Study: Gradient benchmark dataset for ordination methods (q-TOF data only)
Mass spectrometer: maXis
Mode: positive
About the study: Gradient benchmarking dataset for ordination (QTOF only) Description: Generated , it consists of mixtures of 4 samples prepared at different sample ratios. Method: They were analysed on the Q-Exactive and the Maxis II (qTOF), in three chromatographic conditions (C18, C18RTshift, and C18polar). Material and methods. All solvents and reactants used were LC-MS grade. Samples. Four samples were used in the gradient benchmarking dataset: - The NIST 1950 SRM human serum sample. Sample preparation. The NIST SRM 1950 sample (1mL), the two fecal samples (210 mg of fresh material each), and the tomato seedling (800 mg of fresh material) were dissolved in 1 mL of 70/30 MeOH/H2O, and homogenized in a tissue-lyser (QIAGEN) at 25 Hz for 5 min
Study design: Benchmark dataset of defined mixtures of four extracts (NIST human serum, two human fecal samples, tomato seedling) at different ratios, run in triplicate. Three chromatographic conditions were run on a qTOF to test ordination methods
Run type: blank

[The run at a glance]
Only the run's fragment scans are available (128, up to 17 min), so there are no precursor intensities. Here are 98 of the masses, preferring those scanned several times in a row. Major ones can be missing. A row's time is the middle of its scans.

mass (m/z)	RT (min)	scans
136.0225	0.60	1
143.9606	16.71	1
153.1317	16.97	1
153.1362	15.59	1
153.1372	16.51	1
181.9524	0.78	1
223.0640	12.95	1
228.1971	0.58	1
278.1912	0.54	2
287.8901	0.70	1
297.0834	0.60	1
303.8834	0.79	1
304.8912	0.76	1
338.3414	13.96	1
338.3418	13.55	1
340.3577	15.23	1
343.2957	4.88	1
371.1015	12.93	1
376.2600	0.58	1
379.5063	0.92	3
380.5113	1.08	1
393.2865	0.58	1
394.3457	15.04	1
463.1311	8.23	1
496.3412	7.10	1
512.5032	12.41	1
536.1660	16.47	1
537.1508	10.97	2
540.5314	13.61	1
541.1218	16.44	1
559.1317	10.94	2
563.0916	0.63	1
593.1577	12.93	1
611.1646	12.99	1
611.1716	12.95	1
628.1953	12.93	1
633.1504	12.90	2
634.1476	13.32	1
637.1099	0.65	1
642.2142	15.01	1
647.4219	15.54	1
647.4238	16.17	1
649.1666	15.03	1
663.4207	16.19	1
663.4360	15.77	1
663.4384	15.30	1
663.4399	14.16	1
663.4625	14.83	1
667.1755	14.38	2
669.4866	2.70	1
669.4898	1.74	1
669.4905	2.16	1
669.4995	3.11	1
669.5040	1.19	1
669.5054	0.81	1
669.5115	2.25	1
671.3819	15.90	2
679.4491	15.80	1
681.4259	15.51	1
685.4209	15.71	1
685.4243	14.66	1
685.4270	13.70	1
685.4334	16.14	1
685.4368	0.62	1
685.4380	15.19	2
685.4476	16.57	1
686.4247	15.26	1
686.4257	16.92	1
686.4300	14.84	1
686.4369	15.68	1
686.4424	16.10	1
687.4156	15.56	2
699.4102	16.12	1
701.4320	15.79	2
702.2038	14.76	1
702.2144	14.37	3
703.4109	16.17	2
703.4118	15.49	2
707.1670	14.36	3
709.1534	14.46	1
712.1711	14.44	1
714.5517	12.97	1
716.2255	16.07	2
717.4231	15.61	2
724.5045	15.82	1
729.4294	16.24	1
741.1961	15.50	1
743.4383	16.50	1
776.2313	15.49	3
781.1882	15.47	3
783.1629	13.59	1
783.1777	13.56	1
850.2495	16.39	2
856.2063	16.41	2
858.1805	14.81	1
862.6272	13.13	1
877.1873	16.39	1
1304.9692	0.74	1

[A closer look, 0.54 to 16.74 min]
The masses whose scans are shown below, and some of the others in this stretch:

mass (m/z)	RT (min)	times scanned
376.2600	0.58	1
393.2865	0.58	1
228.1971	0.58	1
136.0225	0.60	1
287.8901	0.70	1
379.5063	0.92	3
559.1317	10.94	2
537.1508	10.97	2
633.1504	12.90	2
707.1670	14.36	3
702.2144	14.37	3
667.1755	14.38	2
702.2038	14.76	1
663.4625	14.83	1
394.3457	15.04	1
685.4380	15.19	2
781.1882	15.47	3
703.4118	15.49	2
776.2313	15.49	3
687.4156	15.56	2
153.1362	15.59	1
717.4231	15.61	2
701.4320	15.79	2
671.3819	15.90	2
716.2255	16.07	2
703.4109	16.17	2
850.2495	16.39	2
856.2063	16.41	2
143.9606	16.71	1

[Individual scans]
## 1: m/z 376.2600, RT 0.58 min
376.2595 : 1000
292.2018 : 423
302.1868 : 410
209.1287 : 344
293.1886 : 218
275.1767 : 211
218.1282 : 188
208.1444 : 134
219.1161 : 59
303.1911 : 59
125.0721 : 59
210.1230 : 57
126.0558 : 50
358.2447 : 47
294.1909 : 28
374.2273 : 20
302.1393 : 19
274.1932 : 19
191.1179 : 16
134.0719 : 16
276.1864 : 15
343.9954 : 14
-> Tentatively CC(C)(C)C(=O)Nc1cc(NC(=O)C(C)(C)C)cc(NC(=O)C(C)(C)C)c1 or a related isomer (C21H33N3O3, [M+H]+). Class: Benzene and substituted derivatives.
Assigned peaks:
- m/z 125.0721 C6H9N2O+
- m/z 126.0558 C6H8NO2+
- m/z 208.1444 C11H18N3O+
- m/z 209.1287 C11H17N2O2+
- m/z 210.1230 C10H16N3O2+
- m/z 218.1282 C12H16N3O+
- m/z 274.1932 C16H24N3O+
- m/z 275.1767 C16H23N2O2+
- m/z 292.2018 C16H26N3O2+ (C5H8O lost)
- m/z 302.1868 C17H24N3O2+ (C4H10O lost)
- m/z 358.2447 C21H32N3O2+ (H2O lost)
- m/z 376.2595 C21H34N3O3+ (precursor)
Chance of each structure for C21H33N3O3 [M+H]+:
- CC(C)(C)C(=O)Nc1cc(NC(=O)C(C)(C)C)cc(NC(=O)C(C)(C)C)c1 0.40
- other 0.60

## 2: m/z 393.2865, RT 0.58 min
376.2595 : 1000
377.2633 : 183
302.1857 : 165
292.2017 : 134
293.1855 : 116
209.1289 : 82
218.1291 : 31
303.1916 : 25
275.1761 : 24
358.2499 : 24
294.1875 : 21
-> Elutes with scan 1, and the two masses fit one molecule, C21H33N3O3, as [M+H]+ there and [M+NH4]+ here. Tentatively CC(C)(C)C(=O)Nc1cc(NC(=O)C(C)(C)C)cc(NC(=O)C(C)(C)C)c1 or a related isomer (C21H33N3O3, [M+NH4]+).
Assigned peaks:
- m/z 209.1289 C11H17N2O2+
- m/z 292.2017 C16H26N3O2+
- m/z 293.1855 C16H25N2O3+
- m/z 376.2595 C21H34N3O3+ (NH3 lost)
Chance of each structure for C21H33N3O3 [M+NH4]+:
- CC(C)(C)C(=O)Nc1cc(NC(=O)C(C)(C)C)cc(NC(=O)C(C)(C)C)c1 0.39
- N-[3,5-bis(2-methylbutanoylamino)phenyl]-2-methylbutanamide, CCC(C)C(=O)Nc1cc(NC(=O)C(C)CC)cc(NC(=O)C(C)CC)c1 0.05
- other 0.56

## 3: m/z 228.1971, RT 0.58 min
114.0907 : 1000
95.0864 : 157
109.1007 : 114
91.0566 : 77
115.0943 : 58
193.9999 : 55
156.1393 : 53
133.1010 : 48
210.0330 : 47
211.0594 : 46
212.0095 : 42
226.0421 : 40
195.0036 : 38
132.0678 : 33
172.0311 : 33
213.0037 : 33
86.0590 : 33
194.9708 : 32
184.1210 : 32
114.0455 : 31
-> Best ion formula, uncertain: C13H26NO2+.
Assigned peaks:
- m/z 95.0864 C7H11+
- m/z 109.1007 C8H13+
- m/z 114.0907 C6H12NO+
- m/z 133.1010 C10H13+
- m/z 156.1393 C9H18NO+ (C4H8O lost)

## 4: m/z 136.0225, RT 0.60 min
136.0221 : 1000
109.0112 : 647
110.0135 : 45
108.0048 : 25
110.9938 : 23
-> Best ion formula, uncertain: C7H6NS+.
Assigned peaks:
- m/z 109.0112 C6H5S+ (HCN lost)
- m/z 136.0221 C7H6NS+ (precursor)

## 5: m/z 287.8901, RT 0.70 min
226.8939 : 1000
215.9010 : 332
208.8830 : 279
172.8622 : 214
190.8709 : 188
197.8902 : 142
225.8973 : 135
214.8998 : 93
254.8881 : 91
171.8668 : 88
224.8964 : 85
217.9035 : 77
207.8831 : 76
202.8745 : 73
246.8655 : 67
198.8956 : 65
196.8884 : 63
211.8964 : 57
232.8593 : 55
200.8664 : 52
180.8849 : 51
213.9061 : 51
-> Likely inorganic or metal-containing ion.

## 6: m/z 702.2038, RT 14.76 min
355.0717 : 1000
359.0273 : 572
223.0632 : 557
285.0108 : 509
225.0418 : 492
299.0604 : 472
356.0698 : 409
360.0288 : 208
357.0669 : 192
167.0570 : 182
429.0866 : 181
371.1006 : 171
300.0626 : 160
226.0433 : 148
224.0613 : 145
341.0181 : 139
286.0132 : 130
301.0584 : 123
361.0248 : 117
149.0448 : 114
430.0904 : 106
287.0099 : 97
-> Likely siloxane background ion.

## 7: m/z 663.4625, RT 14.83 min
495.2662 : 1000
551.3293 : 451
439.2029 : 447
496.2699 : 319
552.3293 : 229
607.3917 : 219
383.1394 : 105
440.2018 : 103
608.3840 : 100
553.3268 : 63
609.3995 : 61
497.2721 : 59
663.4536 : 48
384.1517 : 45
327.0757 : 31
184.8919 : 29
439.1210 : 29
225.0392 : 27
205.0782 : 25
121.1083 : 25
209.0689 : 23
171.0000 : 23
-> Likely Tris(2,4-di-tert-butylphenyl)phosphate, CC(C)(C)c1ccc(OP(=O)(Oc2ccc(C(C)(C)C)cc2C(C)(C)C)Oc2ccc(C(C)(C)C)cc2C(C)(C)C)c(C(C)(C)C)c1 (C42H63O4P, [M+H]+). Class: Organic phosphoric acids and derivatives.
Assigned peaks:
- m/z 383.1394 C22H24O4P+
- m/z 439.2029 C26H32O4P+
- m/z 495.2662 C30H40O4P+
- m/z 551.3293 C34H48O4P+
- m/z 607.3917 C38H56O4P+ (C4H8 lost)
- m/z 609.3995 C38H58O4P+ (C4H6 lost)
- m/z 663.4536 C42H64O4P+ (precursor)
Chance of each structure for C42H63O4P [M+H]+:
- Tris(2,4-di-tert-butylphenyl)phosphate, CC(C)(C)c1ccc(OP(=O)(Oc2ccc(C(C)(C)C)cc2C(C)(C)C)Oc2ccc(C(C)(C)C)cc2C(C)(C)C)c(C(C)(C)C)c1 0.84
- other 0.16

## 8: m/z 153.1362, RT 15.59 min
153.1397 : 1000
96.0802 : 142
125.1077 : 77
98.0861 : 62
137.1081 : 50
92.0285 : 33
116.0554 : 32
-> Best ion formula, uncertain: C9H17N2+.
Assigned peaks:
- m/z 96.0802 C6H10N+ (C3H7N lost)
- m/z 125.1077 C7H13N2+ (C2H4 lost)
- m/z 137.1081 C8H13N2+ (CH4 lost)
- m/z 153.1397 C9H17N2+ (precursor)

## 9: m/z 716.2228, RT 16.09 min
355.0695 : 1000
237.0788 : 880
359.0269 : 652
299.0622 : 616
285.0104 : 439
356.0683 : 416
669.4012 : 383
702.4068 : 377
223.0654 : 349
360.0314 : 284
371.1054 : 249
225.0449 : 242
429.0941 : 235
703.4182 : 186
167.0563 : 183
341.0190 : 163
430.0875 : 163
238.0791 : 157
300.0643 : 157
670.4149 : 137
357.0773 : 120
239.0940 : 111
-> Likely siloxane background ion.

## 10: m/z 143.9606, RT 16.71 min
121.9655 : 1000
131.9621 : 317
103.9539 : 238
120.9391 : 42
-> Likely inorganic or metal-containing ion.

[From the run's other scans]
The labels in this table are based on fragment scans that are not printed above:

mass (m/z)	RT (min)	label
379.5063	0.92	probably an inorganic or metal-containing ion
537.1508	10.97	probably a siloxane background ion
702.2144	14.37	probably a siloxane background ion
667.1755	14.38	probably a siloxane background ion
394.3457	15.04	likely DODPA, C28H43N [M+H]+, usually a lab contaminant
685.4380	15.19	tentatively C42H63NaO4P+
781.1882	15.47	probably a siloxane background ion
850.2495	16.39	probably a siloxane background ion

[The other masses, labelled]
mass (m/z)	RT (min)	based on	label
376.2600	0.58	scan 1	tentatively CC(C)(C)C(=O)Nc1cc(NC(=O)C(C)(C)C)cc(NC(=O)C(C)(C)C)c1 or an isomer, C21H33N3O3 [M+H]+, usually a lab contaminant
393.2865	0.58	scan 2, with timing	probably [M+NH4]+ of the molecule that gives 376.2600 (C21H33N3O3), usually a lab contaminant
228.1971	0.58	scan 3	tentatively C13H26NO2+
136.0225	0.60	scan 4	tentatively C7H6NS+
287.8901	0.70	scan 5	probably an inorganic or metal-containing ion
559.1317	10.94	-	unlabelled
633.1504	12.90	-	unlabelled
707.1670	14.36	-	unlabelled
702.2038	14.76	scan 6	probably a siloxane background ion
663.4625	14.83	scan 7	likely Tris(2,4-di-tert-butylphenyl)phosphate, C42H63O4P [M+H]+, usually a lab contaminant
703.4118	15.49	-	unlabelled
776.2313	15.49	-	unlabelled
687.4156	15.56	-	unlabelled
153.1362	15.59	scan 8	tentatively C9H17N2+
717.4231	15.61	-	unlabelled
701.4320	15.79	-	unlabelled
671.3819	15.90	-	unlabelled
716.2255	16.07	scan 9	probably a siloxane background ion
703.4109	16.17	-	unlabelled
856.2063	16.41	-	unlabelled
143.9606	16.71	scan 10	probably an inorganic or metal-containing ion

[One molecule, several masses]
- At 0.58 min, 2 masses probably come from one molecule, tentatively CC(C)(C)C(=O)Nc1cc(NC(=O)C(C)(C)C)cc(NC(=O)C(C)(C)C)c1 or an isomer (C21H33N3O3), usually a lab contaminant: 376.2600 [M+H]+ and 393.2865 [M+NH4]+.